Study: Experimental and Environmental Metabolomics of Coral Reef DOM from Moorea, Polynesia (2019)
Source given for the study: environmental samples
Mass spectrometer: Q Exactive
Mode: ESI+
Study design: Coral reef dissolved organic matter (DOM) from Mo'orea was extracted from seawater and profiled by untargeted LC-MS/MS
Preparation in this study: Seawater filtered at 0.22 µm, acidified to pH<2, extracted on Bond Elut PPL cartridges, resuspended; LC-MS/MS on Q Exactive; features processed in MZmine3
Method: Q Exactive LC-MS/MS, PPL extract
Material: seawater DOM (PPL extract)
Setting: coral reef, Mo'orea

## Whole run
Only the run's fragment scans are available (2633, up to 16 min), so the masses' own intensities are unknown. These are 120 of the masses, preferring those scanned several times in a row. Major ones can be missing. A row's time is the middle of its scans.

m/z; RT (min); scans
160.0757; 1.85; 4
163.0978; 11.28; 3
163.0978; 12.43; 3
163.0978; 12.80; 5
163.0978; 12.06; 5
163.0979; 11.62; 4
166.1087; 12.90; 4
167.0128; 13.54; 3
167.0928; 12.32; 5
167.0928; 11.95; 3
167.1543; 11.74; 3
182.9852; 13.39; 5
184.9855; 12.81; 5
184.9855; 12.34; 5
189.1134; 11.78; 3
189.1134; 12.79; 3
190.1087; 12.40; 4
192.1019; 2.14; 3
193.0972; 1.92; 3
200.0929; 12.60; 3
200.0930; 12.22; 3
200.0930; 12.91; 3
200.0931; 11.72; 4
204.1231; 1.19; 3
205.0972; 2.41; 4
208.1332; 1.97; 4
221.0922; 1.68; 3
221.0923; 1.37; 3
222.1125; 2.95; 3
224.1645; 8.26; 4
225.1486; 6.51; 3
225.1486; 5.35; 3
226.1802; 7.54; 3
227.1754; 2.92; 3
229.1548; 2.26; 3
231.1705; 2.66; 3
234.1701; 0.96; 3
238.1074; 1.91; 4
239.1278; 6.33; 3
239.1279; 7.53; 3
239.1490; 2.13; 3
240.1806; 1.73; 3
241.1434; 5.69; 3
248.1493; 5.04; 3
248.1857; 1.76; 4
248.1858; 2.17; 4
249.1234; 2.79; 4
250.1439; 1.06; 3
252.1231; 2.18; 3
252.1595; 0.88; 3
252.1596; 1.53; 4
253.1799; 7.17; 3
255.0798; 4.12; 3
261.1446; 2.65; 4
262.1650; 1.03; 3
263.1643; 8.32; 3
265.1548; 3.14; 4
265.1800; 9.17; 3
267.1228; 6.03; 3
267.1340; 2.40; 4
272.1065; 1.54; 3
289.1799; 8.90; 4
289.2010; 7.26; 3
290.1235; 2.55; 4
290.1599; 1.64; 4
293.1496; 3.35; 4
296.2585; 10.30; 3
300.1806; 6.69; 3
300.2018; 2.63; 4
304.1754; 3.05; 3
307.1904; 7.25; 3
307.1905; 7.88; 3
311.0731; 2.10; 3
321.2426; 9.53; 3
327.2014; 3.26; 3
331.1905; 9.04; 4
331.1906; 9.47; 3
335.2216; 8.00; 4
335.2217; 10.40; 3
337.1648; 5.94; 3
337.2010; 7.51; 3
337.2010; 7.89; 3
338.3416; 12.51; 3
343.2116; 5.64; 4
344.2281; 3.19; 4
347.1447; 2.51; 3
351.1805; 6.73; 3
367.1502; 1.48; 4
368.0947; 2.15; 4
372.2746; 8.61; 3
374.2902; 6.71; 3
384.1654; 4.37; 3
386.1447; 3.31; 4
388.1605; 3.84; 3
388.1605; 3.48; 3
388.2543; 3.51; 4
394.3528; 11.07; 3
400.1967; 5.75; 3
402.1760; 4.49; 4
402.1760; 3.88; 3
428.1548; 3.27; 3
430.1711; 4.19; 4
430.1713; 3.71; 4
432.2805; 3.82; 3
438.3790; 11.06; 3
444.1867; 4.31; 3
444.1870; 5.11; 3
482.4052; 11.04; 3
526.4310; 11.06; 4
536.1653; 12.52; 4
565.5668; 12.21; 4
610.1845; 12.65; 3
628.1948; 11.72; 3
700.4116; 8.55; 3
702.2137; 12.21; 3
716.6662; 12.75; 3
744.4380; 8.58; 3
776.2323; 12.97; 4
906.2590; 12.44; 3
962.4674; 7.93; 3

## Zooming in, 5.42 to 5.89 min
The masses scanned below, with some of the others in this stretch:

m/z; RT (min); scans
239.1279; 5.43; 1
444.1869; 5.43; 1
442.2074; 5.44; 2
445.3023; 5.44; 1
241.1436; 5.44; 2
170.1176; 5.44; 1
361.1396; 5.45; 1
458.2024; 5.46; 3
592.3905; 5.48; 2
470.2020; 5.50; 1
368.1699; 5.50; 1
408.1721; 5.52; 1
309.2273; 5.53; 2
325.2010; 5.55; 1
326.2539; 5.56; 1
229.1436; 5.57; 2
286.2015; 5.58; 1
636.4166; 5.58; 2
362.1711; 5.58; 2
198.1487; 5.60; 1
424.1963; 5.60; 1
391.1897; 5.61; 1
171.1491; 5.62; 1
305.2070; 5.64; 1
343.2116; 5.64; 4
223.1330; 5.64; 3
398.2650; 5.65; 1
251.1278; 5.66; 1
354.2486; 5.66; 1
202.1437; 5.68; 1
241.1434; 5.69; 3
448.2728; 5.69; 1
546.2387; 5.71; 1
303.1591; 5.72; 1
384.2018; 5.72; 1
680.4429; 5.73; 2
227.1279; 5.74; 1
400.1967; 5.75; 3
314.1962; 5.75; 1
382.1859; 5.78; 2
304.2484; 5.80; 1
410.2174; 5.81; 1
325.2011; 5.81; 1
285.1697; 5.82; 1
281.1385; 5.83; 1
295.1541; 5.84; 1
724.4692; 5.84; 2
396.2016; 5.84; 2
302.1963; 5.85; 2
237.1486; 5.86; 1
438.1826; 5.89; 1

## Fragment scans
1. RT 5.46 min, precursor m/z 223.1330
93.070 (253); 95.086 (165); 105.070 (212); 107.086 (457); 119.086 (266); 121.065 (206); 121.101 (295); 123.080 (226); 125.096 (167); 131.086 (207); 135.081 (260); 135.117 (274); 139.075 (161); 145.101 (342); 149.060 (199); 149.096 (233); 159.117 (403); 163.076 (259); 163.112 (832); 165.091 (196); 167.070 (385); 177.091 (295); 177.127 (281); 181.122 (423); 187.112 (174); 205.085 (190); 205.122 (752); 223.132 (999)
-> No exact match. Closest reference: 2-(6-hydroxy-6-methyloctyl)-2H-furan-5-one, CCC(C)(O)CCCCCC1C=CC(=O)O1 ([M+H-H2O]+ 209.1536), shifted by +13.9793 (+O -H2). Ion formula C13H19O3+. The formula is firmer than the structure.
Peak formulas, by exact mass: 93.070 = C7H9+ | 95.086 = C7H11+ | 105.070 = C8H9+ | 107.086 = C8H11+ | 119.086 = C9H11+ | 121.065 = C8H9O+ | 121.101 = C9H13+ | 123.080 = C8H11O+ | 125.096 = C8H13O+ loss of C5H6O2 | 131.086 = C10H11+ loss of C3H8O3 | 135.081 = C9H11O+ loss of C4H8O2 | 135.117 = C10H15+ loss of C3H4O3 | 139.075 = C8H11O2+ loss of C5H8O | 145.101 = C11H13+ loss of C2H6O3 | 149.060 = C9H9O2+ loss of C4H10O | 149.096 = C10H13O+ loss of C3H6O2 | 163.076 = C10H11O2+ loss of C3H8O | 163.112 = C11H15O+ loss of C2H4O2 | 167.070 = C9H11O3+ loss of C4H8 | 177.127 = C12H17O+ loss of CH2O2 | 187.112 = C13H15O+ loss of 2 H2O | 205.122 = C13H17O2+ loss of H2O | 223.132 = C13H19O3+ (precursor)

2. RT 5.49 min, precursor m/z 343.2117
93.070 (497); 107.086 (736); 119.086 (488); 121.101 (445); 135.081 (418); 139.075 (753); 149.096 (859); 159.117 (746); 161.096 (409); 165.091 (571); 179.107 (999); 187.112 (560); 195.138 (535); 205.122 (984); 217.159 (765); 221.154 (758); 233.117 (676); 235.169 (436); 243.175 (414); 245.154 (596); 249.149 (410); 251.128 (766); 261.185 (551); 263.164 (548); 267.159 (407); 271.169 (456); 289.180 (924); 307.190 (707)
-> Ion formula C18H31O6+; adduct and structure open.
Peak formulas, by exact mass: 93.070 = C7H9+ | 107.086 = C8H11+ | 119.086 = C9H11+ | 121.101 = C9H13+ | 135.081 = C9H11O+ | 139.075 = C8H11O2+ | 149.096 = C10H13O+ | 159.117 = C12H15+ | 161.096 = C11H13O+ | 165.091 = C10H13O2+ | 179.107 = C11H15O2+ | 187.112 = C13H15O+ | 195.138 = C12H19O2+ | 217.159 = C15H21O+ | 221.154 = C14H21O2+ | 235.169 = C15H23O2+ | 243.175 = C17H23O+ | 245.154 = C16H21O2+ | 249.149 = C15H21O3+ | 261.185 = C17H25O2+ | 263.164 = C16H23O3+ | 267.159 = C15H23O4+ loss of C3H8O2 | 271.169 = C18H23O2+ | 289.180 = C18H25O3+ loss of 3 H2O | 307.190 = C18H27O4+ loss of 2 H2O

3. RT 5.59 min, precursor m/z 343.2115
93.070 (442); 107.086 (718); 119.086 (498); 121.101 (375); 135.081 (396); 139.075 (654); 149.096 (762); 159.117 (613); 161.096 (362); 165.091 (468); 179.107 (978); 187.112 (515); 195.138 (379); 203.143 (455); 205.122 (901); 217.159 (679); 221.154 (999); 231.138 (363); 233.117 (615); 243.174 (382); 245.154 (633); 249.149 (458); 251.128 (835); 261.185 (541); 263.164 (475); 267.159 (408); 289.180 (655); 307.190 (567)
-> C18H31O6+; most likely C18H30O6 as [M+H]+. No structure assigned.
Peak formulas, by exact mass: 93.070 = C7H9+ | 107.086 = C8H11+ | 119.086 = C9H11+ | 121.101 = C9H13+ | 135.081 = C9H11O+ | 139.075 = C8H11O2+ | 149.096 = C10H13O+ | 159.117 = C12H15+ | 161.096 = C11H13O+ | 165.091 = C10H13O2+ | 179.107 = C11H15O2+ | 187.112 = C13H15O+ | 195.138 = C12H19O2+ | 217.159 = C15H21O+ | 221.154 = C14H21O2+ | 231.138 = C15H19O2+ | 243.174 = C17H23O+ | 245.154 = C16H21O2+ | 249.149 = C15H21O3+ | 261.185 = C17H25O2+ | 263.164 = C16H23O3+ | 267.159 = C15H23O4+ loss of C3H8O2 | 289.180 = C18H25O3+ loss of 3 H2O | 307.190 = C18H27O4+ loss of 2 H2O

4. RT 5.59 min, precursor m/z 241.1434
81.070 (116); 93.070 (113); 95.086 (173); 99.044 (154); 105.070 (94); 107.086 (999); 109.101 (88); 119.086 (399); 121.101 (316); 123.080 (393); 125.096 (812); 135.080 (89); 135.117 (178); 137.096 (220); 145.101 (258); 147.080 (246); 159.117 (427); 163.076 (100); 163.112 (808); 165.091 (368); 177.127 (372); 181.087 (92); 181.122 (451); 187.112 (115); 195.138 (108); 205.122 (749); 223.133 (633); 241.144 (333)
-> Ion formula C13H21O4+; adduct and structure open.
Peak formulas, by exact mass: 81.070 = C6H9+ | 93.070 = C7H9+ | 95.086 = C7H11+ | 99.044 = C5H7O2+ | 105.070 = C8H9+ | 107.086 = C8H11+ | 109.101 = C8H13+ | 119.086 = C9H11+ | 121.101 = C9H13+ | 123.080 = C8H11O+ | 125.096 = C8H13O+ | 135.080 = C9H11O+ | 135.117 = C10H15+ | 137.096 = C9H13O+ | 145.101 = C11H13+ | 147.080 = C10H11O+ | 159.117 = C12H15+ | 163.076 = C10H11O2+ | 163.112 = C11H15O+ loss of C2H6O3 | 165.091 = C10H13O2+ loss of C3H8O2 | 177.127 = C12H17O+ loss of CH2O2 + H2O | 181.087 = C10H13O3+ loss of C3H8O | 181.122 = C11H17O2+ loss of C2H4O2 | 187.112 = C13H15O+ loss of 3 H2O | 195.138 = C12H19O2+ loss of CH2O2 | 205.122 = C13H17O2+ loss of 2 H2O | 223.133 = C13H19O3+ loss of H2O | 241.144 = C13H21O4+ (precursor)

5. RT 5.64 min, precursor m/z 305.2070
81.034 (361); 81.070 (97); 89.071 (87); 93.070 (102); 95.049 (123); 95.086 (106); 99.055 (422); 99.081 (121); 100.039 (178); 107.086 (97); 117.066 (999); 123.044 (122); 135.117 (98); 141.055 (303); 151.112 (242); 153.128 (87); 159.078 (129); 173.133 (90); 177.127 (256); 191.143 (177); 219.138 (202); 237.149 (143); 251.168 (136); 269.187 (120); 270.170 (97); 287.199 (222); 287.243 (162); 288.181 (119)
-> C14H29N2O5+; most likely C14H28N2O5 as [M+H]+. No structure assigned. This scan alone may not settle the call.
Peak formulas, by exact mass: 81.034 = C5H5O+ | 81.070 = C6H9+ | 89.071 = C3H9N2O+ | 93.070 = C7H9+ | 95.049 = C6H7O+ | 95.086 = C7H11+ | 99.055 = C4H7N2O+ | 99.081 = C6H11O+ | 100.039 = C4H6NO2+ | 107.086 = C8H11+ | 117.066 = C4H9N2O2+ | 123.044 = C7H7O2+ | 135.117 = C10H15+ | 141.055 = C7H9O3+ | 151.112 = C10H15O+ | 153.128 = C10H17O+ | 173.133 = C13H17+ | 177.127 = C12H17O+ | 191.143 = C13H19O+ | 269.187 = C14H25N2O3+ loss of 2 H2O | 270.170 = C14H24NO4+ loss of H2O + NH3 | 288.181 = C14H26NO5+ loss of NH3
Ranked candidates for C14H28N2O5 [M+H]+: 0.10 CCCCCCCC(O)CC(=O)NC(C(=O)O)C(O)CN (in silico) | 0.90 not listed

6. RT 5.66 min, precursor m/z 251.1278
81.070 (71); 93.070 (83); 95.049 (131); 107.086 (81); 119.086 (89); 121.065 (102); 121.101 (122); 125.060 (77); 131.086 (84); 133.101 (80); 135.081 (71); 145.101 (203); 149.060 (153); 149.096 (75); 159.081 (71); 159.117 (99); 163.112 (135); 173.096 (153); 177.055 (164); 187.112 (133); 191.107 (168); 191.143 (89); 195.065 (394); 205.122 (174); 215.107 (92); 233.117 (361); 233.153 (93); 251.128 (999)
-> Ion formula C14H19O4+; adduct and structure open.
Peak formulas, by exact mass: 81.070 = C6H9+ | 93.070 = C7H9+ | 95.049 = C6H7O+ | 107.086 = C8H11+ | 119.086 = C9H11+ | 121.065 = C8H9O+ | 121.101 = C9H13+ | 125.060 = C7H9O2+ | 131.086 = C10H11+ | 133.101 = C10H13+ | 135.081 = C9H11O+ | 145.101 = C11H13+ | 149.060 = C9H9O2+ | 149.096 = C10H13O+ | 159.081 = C11H11O+ loss of C3H8O3 | 159.117 = C12H15+ loss of C2H4O4 | 163.112 = C11H15O+ loss of C3H4O3 | 173.096 = C12H13O+ loss of C2H6O3 | 177.055 = C10H9O3+ loss of C4H10O | 187.112 = C13H15O+ loss of CH2O2 + H2O | 191.107 = C12H15O2+ loss of C2H4O2 | 195.065 = C10H11O4+ loss of C4H8 | 205.122 = C13H17O2+ loss of CH2O2 | 215.107 = C14H15O2+ loss of 2 H2O | 233.117 = C14H17O3+ loss of H2O | 251.128 = C14H19O4+ (precursor)

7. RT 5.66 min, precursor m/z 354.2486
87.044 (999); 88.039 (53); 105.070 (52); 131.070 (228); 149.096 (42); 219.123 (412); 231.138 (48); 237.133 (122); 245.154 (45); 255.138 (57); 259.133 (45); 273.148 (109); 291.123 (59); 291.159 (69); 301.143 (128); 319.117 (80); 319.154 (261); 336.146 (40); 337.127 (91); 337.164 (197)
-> C16H36NO7+; most likely C16H32O7 as [M+NH4]+. No structure assigned.
Peak formulas, by exact mass: 87.044 = C4H7O2+ | 105.070 = C8H9+ | 131.070 = C6H11O3+ | 149.096 = C10H13O+ | 237.133 = C10H21O6+

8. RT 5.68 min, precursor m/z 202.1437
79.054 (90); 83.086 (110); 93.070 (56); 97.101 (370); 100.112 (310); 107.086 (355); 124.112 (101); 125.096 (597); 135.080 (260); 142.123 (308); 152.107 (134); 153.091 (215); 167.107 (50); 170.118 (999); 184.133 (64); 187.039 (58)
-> Ion formula C10H20NO3+; adduct and structure open.
Peak formulas, by exact mass: 79.054 = C6H7+ | 83.086 = C6H11+ | 93.070 = C7H9+ | 97.101 = C7H13+ | 100.112 = C6H14N+ | 107.086 = C8H11+ | 124.112 = C8H14N+ loss of C2H6O3 | 125.096 = C8H13O+ loss of C2H7NO2 | 135.080 = C9H11O+ | 142.123 = C8H16NO+ loss of C2H4O2 | 152.107 = C9H14NO+ | 153.091 = C9H13O2+ | 167.107 = C10H15O2+ loss of H2O + NH3 | 170.118 = C9H16NO2+ loss of CH4O | 184.133 = C10H18NO2+ loss of H2O

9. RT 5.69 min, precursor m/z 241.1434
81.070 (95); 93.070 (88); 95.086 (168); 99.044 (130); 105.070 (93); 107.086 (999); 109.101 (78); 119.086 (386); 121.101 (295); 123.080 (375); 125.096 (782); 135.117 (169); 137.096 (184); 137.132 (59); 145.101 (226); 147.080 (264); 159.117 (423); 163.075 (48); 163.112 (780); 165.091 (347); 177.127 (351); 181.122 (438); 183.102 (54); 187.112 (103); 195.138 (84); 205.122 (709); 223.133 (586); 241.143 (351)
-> Ion formula C13H21O4+; adduct and structure open.
Peak formulas, by exact mass: 81.070 = C6H9+ | 93.070 = C7H9+ | 95.086 = C7H11+ | 99.044 = C5H7O2+ | 105.070 = C8H9+ | 107.086 = C8H11+ | 109.101 = C8H13+ | 119.086 = C9H11+ | 121.101 = C9H13+ | 123.080 = C8H11O+ | 125.096 = C8H13O+ | 135.117 = C10H15+ | 137.096 = C9H13O+ | 137.132 = C10H17+ | 145.101 = C11H13+ | 147.080 = C10H11O+ | 159.117 = C12H15+ | 163.075 = C10H11O2+ | 163.112 = C11H15O+ loss of C2H6O3 | 165.091 = C10H13O2+ loss of C3H8O2 | 177.127 = C12H17O+ loss of CH2O2 + H2O | 181.122 = C11H17O2+ loss of C2H4O2 | 183.102 = C10H15O3+ loss of C3H6O | 187.112 = C13H15O+ loss of 3 H2O | 195.138 = C12H19O2+ loss of CH2O2 | 205.122 = C13H17O2+ loss of 2 H2O | 223.133 = C13H19O3+ loss of H2O | 241.143 = C13H21O4+ (precursor)

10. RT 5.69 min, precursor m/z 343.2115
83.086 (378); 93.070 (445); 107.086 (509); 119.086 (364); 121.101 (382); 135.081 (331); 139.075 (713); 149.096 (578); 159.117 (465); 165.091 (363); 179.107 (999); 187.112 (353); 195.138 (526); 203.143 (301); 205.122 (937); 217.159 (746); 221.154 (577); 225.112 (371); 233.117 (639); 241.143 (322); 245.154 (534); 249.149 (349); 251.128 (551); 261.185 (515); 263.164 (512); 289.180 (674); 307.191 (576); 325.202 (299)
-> The ion is best explained as C18H31O6+.
Peak formulas, by exact mass: 83.086 = C6H11+ | 93.070 = C7H9+ | 107.086 = C8H11+ | 119.086 = C9H11+ | 121.101 = C9H13+ | 135.081 = C9H11O+ | 139.075 = C8H11O2+ | 149.096 = C10H13O+ | 159.117 = C12H15+ | 165.091 = C10H13O2+ | 179.107 = C11H15O2+ | 187.112 = C13H15O+ | 195.138 = C12H19O2+ | 217.159 = C15H21O+ | 221.154 = C14H21O2+ | 225.112 = C12H17O4+ | 241.143 = C13H21O4+ | 245.154 = C16H21O2+ | 249.149 = C15H21O3+ | 261.185 = C17H25O2+ | 263.164 = C16H23O3+ | 289.180 = C18H25O3+ loss of 3 H2O | 307.191 = C18H27O4+ loss of 2 H2O | 325.202 = C18H29O5+ loss of H2O

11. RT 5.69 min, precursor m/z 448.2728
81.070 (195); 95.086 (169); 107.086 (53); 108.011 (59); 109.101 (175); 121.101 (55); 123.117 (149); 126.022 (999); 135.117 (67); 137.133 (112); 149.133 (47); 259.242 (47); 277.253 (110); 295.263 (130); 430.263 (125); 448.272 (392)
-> Ion formula C22H42NO6S+; adduct and structure open.
Peak formulas, by exact mass: 81.070 = C6H9+ | 95.086 = C7H11+ | 107.086 = C8H11+ | 108.011 = C2H6NO2S+ | 109.101 = C8H13+ | 121.101 = C9H13+ | 123.117 = C9H15+ | 126.022 = C2H8NO3S+ | 135.117 = C10H15+ | 137.133 = C10H17+ | 149.133 = C11H17+ | 259.242 = C19H31+ | 277.253 = C19H33O+ | 295.263 = C19H35O2+ | 430.263 = C22H40NO5S+ loss of H2O | 448.272 = C22H42NO6S+ (precursor)

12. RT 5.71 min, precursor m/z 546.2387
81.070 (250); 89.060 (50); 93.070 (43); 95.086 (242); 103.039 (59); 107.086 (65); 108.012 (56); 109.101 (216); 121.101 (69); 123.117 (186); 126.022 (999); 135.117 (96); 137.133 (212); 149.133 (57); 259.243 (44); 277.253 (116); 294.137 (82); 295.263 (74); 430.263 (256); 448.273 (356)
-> Small ions: 149.133 C11H17+, 137.133 C10H17+, 135.117 C10H15+, 123.117 C9H15+, 121.101 C9H13+, 109.101 C8H13+, 107.086 C8H11+, 103.039 C4H7O3+, 95.086 C7H11+, 89.060 C4H9O2+, 81.070 C6H9+.

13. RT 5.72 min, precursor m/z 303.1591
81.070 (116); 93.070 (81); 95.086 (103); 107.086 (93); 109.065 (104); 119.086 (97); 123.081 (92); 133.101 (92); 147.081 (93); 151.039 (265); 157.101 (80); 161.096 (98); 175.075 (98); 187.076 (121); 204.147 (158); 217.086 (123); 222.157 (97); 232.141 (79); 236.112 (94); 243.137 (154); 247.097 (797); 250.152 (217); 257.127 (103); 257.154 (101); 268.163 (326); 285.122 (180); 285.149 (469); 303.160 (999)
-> Ion formula C18H23O4+; adduct and structure open.
Peak formulas, by exact mass: 81.070 = C6H9+ | 93.070 = C7H9+ | 95.086 = C7H11+ | 107.086 = C8H11+ | 109.065 = C7H9O+ | 119.086 = C9H11+ | 123.081 = C8H11O+ | 133.101 = C10H13+ | 147.081 = C10H11O+ | 151.039 = C8H7O3+ | 157.101 = C12H13+ | 161.096 = C11H13O+ | 175.075 = C11H11O2+ | 187.076 = C12H11O2+ | 217.086 = C13H13O3+ loss of C5H10O | 243.137 = C16H19O2+ loss of C2H4O2 | 247.097 = C14H15O4+ loss of C4H8 | 257.154 = C17H21O2+ loss of CH2O2 | 285.149 = C18H21O3+ loss of H2O | 303.160 = C18H23O4+ (precursor)

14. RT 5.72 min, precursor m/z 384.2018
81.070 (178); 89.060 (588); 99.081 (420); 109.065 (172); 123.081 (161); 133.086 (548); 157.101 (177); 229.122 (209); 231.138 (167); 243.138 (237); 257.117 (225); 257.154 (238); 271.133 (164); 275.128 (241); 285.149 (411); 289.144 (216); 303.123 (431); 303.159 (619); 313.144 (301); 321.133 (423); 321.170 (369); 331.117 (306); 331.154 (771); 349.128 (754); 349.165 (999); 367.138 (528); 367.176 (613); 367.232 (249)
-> C19H30NO7+; most likely C19H26O7 as [M+NH4]+. No structure assigned.
Peak formulas, by exact mass: 81.070 = C6H9+ | 89.060 = C4H9O2+ | 99.081 = C6H11O+ | 109.065 = C7H9O+ | 123.081 = C8H11O+ | 133.086 = C6H13O3+ | 157.101 = C12H13+ | 231.138 = C15H19O2+ | 243.138 = C16H19O2+ | 257.117 = C16H17O3+ | 257.154 = C17H21O2+ | 271.133 = C17H19O3+ | 275.128 = C16H19O4+ | 285.149 = C18H21O3+ | 289.144 = C17H21O4+ | 303.123 = C17H19O5+ | 303.159 = C18H23O4+ | 313.144 = C19H21O4+ | 321.133 = C17H21O6+ | 321.170 = C18H25O5+ loss of CH5NO2 | 331.154 = C19H23O5+ loss of 2 H2O + NH3 | 349.165 = C19H25O6+ loss of H2O + NH3 | 367.176 = C19H27O7+ loss of NH3

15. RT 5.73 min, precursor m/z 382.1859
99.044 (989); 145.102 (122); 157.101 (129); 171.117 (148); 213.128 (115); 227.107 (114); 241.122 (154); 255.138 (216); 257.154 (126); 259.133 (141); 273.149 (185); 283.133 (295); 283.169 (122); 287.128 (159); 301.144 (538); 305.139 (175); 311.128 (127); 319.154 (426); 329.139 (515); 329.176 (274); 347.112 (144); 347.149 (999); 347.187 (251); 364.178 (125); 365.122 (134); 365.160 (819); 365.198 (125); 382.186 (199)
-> Ion formula C19H28NO7+; adduct and structure open.
Peak formulas, by exact mass: 99.044 = C5H7O2+ | 145.102 = C11H13+ | 157.101 = C12H13+ | 171.117 = C13H15+ | 213.128 = C15H17O+ | 241.122 = C16H17O2+ | 255.138 = C17H19O2+ | 257.154 = C17H21O2+ | 259.133 = C16H19O3+ | 273.149 = C17H21O3+ | 283.133 = C18H19O3+ | 287.128 = C17H19O4+ | 301.144 = C18H21O4+ | 305.139 = C17H21O5+ loss of C2H7NO2 | 311.128 = C19H19O4+ | 319.154 = C18H23O5+ loss of CH5NO2 | 329.139 = C19H21O5+ loss of 2 H2O + NH3 | 347.149 = C19H23O6+ loss of H2O + NH3 | 365.160 = C19H25O7+ loss of NH3 | 382.186 = C19H28NO7+ (precursor)

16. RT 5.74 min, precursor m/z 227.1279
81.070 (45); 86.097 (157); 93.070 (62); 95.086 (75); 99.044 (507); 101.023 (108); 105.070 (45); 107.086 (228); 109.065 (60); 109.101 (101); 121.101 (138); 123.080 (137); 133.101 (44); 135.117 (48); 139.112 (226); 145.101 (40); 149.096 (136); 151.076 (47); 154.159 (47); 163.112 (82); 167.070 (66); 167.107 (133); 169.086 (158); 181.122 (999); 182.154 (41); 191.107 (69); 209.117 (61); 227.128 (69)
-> Formula C12H18O4 ([M+H]+), rings plus double bonds: 4. No structure assigned.
Peak formulas, by exact mass: 81.070 = C6H9+ | 93.070 = C7H9+ | 95.086 = C7H11+ | 99.044 = C5H7O2+ | 101.023 = C4H5O3+ | 105.070 = C8H9+ | 107.086 = C8H11+ | 109.065 = C7H9O+ | 109.101 = C8H13+ | 121.101 = C9H13+ | 123.080 = C8H11O+ | 133.101 = C10H13+ loss of C2H6O4 | 135.117 = C10H15+ loss of C2H4O4 | 139.112 = C9H15O+ loss of C3H4O3 | 145.101 = C11H13+ | 149.096 = C10H13O+ loss of C2H6O3 | 151.076 = C9H11O2+ loss of C3H8O2 | 163.112 = C11H15O+ loss of CH2O2 + H2O | 167.070 = C9H11O3+ loss of C3H8O | 167.107 = C10H15O2+ loss of C2H4O2 | 169.086 = C9H13O3+ loss of C3H6O | 181.122 = C11H17O2+ loss of CH2O2 | 191.107 = C12H15O2+ loss of 2 H2O | 209.117 = C12H17O3+ loss of H2O | 227.128 = C12H19O4+ (precursor)

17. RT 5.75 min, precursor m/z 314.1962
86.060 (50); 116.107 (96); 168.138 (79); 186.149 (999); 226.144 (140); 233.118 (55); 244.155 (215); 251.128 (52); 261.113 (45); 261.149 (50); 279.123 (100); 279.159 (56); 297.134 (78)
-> Ion formula C16H28NO5+; adduct and structure open.
Peak formulas, by exact mass: 86.060 = C4H8NO+ | 116.107 = C6H14NO+ | 168.138 = C10H18NO+ | 186.149 = C10H20NO2+ | 226.144 = C12H20NO3+ loss of C4H8O2 | 233.118 = C14H17O3+ | 244.155 = C12H22NO4+ loss of C4H6O | 251.128 = C14H19O4+ | 261.149 = C16H21O3+ loss of 2 H2O + NH3 | 279.159 = C16H23O4+ loss of H2O + NH3

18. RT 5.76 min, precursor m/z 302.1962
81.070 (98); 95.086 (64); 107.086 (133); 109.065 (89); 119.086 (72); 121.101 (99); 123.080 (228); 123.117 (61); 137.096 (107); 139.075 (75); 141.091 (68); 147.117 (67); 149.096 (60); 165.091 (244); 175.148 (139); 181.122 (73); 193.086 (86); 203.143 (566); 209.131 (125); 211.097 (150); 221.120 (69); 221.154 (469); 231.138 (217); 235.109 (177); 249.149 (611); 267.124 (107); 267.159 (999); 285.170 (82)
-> C15H28NO5+; most likely C15H24O5 as [M+NH4]+. No structure assigned.
Peak formulas, by exact mass: 81.070 = C6H9+ | 95.086 = C7H11+ | 107.086 = C8H11+ | 109.065 = C7H9O+ | 119.086 = C9H11+ | 121.101 = C9H13+ | 123.080 = C8H11O+ | 123.117 = C9H15+ | 137.096 = C9H13O+ | 139.075 = C8H11O2+ | 141.091 = C8H13O2+ | 147.117 = C11H15+ | 149.096 = C10H13O+ | 165.091 = C10H13O2+ | 175.148 = C13H19+ | 181.122 = C11H17O2+ | 203.143 = C14H19O+ | 221.154 = C14H21O2+ | 231.138 = C15H19O2+ | 249.149 = C15H21O3+ loss of 2 H2O + NH3 | 267.159 = C15H23O4+ loss of H2O + NH3 | 285.170 = C15H25O5+ loss of NH3

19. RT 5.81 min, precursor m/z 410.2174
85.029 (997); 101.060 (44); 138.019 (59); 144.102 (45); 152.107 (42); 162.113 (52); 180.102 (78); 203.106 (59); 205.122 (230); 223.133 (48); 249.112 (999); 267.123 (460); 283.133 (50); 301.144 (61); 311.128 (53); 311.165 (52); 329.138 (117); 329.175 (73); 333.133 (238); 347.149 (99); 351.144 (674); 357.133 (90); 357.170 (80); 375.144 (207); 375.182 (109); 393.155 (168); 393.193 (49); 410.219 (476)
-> Ion formula C21H32NO7+; adduct and structure open.
Peak formulas, by exact mass: 85.029 = C4H5O2+ | 101.060 = C5H9O2+ | 138.019 = C6H4NO3+ | 144.102 = C7H14NO2+ | 152.107 = C9H14NO+ | 162.113 = C7H16NO3+ | 180.102 = C10H14NO2+ | 203.106 = C13H15O2+ | 205.122 = C13H17O2+ | 223.133 = C13H19O3+ | 249.112 = C14H17O4+ | 267.123 = C14H19O5+ | 283.133 = C18H19O3+ | 301.144 = C18H21O4+ | 311.128 = C19H19O4+ | 311.165 = C20H23O3+ | 329.138 = C19H21O5+ | 329.175 = C20H25O4+ | 333.133 = C18H21O6+ | 347.149 = C19H23O6+ | 351.144 = C18H23O7+ loss of C3H9N | 357.170 = C21H25O5+ loss of 2 H2O + NH3 | 410.219 = C21H32NO7+ (precursor)

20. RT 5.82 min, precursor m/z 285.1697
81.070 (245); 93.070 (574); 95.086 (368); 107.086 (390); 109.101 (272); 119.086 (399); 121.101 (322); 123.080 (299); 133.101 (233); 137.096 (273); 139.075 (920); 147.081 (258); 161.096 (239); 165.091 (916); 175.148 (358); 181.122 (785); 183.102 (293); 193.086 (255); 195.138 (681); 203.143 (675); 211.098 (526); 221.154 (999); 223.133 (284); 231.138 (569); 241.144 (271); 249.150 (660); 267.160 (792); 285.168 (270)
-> Elutes with scan 18, and the two masses fit one molecule, C15H24O5, as [M+NH4]+ there and [M+H]+ here. So this ion is probably C15H25O5+.
Peak formulas, by exact mass: 81.070 = C6H9+ | 93.070 = C7H9+ | 95.086 = C7H11+ | 107.086 = C8H11+ | 109.101 = C8H13+ | 119.086 = C9H11+ | 121.101 = C9H13+ | 123.080 = C8H11O+ | 133.101 = C10H13+ | 137.096 = C9H13O+ | 139.075 = C8H11O2+ | 147.081 = C10H11O+ | 165.091 = C10H13O2+ | 175.148 = C13H19+ | 181.122 = C11H17O2+ | 183.102 = C10H15O3+ | 195.138 = C12H19O2+ loss of C3H6O3 | 203.143 = C14H19O+ | 221.154 = C14H21O2+ loss of CH2O2 + H2O | 223.133 = C13H19O3+ loss of C2H6O2 | 231.138 = C15H19O2+ loss of 3 H2O | 241.144 = C13H21O4+ loss of C2H4O | 267.160 = C15H23O4+ loss of H2O | 285.168 = C15H25O5+ (precursor)

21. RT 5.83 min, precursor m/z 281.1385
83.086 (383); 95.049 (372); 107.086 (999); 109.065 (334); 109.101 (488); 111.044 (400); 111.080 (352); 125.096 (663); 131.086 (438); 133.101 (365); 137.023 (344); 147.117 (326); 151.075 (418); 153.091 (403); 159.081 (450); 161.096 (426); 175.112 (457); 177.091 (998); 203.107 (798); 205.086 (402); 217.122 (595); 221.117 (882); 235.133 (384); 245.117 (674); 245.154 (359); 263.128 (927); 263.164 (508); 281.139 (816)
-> C15H21O5+; most likely C15H20O5 as [M+H]+. No structure assigned.
Peak formulas, by exact mass: 83.086 = C6H11+ | 95.049 = C6H7O+ | 107.086 = C8H11+ | 109.065 = C7H9O+ | 109.101 = C8H13+ | 111.044 = C6H7O2+ | 111.080 = C7H11O+ | 125.096 = C8H13O+ | 131.086 = C10H11+ | 133.101 = C10H13+ | 137.023 = C7H5O3+ | 147.117 = C11H15+ | 151.075 = C9H11O2+ | 153.091 = C9H13O2+ | 159.081 = C11H11O+ | 161.096 = C11H13O+ | 175.112 = C12H15O+ | 177.091 = C11H13O2+ | 203.107 = C13H15O2+ loss of C2H6O3 | 205.086 = C12H13O3+ loss of C3H8O2 | 217.122 = C14H17O2+ loss of CH2O2 + H2O | 221.117 = C13H17O3+ loss of C2H4O2 | 235.133 = C14H19O3+ loss of CH2O2 | 245.117 = C15H17O3+ loss of 2 H2O | 263.128 = C15H19O4+ loss of H2O | 281.139 = C15H21O5+ (precursor)

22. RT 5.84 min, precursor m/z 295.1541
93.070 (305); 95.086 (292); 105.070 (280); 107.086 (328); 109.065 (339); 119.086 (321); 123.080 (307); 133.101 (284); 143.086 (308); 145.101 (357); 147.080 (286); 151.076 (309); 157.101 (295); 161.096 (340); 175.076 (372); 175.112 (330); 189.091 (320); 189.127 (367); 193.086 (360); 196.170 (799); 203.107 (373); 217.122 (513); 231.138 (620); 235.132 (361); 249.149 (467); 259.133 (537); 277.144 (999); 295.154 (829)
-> C16H23O5+; most likely C16H22O5 as [M+H]+. No structure assigned.
Peak formulas, by exact mass: 93.070 = C7H9+ | 95.086 = C7H11+ | 105.070 = C8H9+ | 107.086 = C8H11+ | 109.065 = C7H9O+ | 119.086 = C9H11+ | 123.080 = C8H11O+ | 133.101 = C10H13+ | 143.086 = C11H11+ | 145.101 = C11H13+ | 147.080 = C10H11O+ | 151.076 = C9H11O2+ | 157.101 = C12H13+ | 161.096 = C11H13O+ | 175.076 = C11H11O2+ | 175.112 = C12H15O+ | 189.091 = C12H13O2+ | 189.127 = C13H17O+ | 193.086 = C11H13O3+ | 203.107 = C13H15O2+ loss of C3H8O3 | 217.122 = C14H17O2+ loss of C2H6O3 | 231.138 = C15H19O2+ loss of CH2O2 + H2O | 235.132 = C14H19O3+ loss of C2H4O2 | 249.149 = C15H21O3+ loss of CH2O2 | 259.133 = C16H19O3+ loss of 2 H2O | 277.144 = C16H21O4+ loss of H2O | 295.154 = C16H23O5+ (precursor)

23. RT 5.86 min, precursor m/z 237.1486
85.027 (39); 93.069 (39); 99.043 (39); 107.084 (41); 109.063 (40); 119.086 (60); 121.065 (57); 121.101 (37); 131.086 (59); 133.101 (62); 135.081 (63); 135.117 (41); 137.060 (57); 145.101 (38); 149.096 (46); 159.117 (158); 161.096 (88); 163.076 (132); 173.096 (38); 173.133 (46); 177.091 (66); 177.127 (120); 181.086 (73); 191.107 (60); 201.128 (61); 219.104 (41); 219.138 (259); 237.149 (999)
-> C14H21O3+; most likely C14H20O3 as [M+H]+. No structure assigned.
Peak formulas, by exact mass: 119.086 = C9H11+ | 121.065 = C8H9O+ | 121.101 = C9H13+ | 131.086 = C10H11+ | 133.101 = C10H13+ | 135.081 = C9H11O+ | 135.117 = C10H15+ | 137.060 = C8H9O2+ | 145.101 = C11H13+ loss of C3H8O3 | 149.096 = C10H13O+ loss of C4H8O2 | 159.117 = C12H15+ loss of C2H6O3 | 161.096 = C11H13O+ loss of C3H8O2 | 163.076 = C10H11O2+ loss of C4H10O | 173.096 = C12H13O+ | 173.133 = C13H17+ loss of CH2O2 + H2O | 177.091 = C11H13O2+ loss of C3H8O | 177.127 = C12H17O+ loss of C2H4O2 | 181.086 = C10H13O3+ loss of C4H8 | 191.107 = C12H15O2+ loss of C2H6O | 201.128 = C14H17O+ loss of 2 H2O | 219.138 = C14H19O2+ loss of H2O | 237.149 = C14H21O3+ (precursor)

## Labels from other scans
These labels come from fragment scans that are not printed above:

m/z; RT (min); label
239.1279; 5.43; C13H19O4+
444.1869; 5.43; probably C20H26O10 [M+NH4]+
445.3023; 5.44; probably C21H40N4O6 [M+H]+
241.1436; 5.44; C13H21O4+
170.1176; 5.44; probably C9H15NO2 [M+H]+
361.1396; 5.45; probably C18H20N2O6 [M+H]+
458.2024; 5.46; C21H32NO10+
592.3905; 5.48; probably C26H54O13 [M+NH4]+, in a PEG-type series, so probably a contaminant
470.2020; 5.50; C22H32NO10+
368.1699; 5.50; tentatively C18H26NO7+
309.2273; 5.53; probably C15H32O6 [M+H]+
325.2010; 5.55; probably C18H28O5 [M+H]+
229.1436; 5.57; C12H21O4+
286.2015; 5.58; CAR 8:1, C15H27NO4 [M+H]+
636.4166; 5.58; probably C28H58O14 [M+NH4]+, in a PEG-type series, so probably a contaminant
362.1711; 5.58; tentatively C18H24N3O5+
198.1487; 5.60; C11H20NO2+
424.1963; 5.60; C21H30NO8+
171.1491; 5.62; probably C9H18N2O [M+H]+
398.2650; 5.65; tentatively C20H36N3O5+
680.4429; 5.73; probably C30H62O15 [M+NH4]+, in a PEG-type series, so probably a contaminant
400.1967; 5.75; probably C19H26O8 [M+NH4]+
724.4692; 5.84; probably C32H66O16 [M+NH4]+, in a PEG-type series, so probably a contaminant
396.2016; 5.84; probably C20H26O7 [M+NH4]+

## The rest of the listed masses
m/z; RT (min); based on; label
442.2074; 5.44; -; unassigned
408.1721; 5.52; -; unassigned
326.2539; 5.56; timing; probably [M+NH4]+ of the molecule that gives 309.2273 (C15H32O6)
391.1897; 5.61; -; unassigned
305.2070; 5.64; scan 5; probably C14H28N2O5 [M+H]+
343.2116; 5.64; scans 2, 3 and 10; probably C18H30O6 [M+H]+
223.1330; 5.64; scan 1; C13H19O3+
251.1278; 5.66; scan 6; C14H19O4+
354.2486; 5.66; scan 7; probably C16H32O7 [M+NH4]+
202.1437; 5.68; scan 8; C10H20NO3+
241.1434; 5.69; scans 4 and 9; C13H21O4+
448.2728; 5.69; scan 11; C22H42NO6S+
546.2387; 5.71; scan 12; unassigned
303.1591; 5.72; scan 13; C18H23O4+
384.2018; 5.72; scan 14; probably C19H26O7 [M+NH4]+
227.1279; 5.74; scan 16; probably C12H18O4 [M+H]+
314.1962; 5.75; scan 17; C16H28NO5+
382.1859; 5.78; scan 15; C19H28NO7+
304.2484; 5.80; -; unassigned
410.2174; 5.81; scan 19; C21H32NO7+
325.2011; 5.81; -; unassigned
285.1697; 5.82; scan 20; probably C15H24O5 [M+H]+
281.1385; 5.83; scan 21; probably C15H20O5 [M+H]+
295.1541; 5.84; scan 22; probably C16H22O5 [M+H]+
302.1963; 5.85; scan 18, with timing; probably [M+NH4]+ of the molecule that gives 285.1697 (C15H24O5)
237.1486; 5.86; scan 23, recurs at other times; probably C14H20O3 [M+H]+ (perhaps background, or a peak's tail)
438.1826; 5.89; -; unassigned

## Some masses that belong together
- At 5.53 min, 2 masses probably come from one molecule, C15H32O6: 309.2273 [M+H]+ and 326.2539 [M+NH4]+.
- At 5.82 min, 2 masses probably come from one molecule, C15H24O5: 285.1697 [M+H]+ and 302.1963 [M+NH4]+.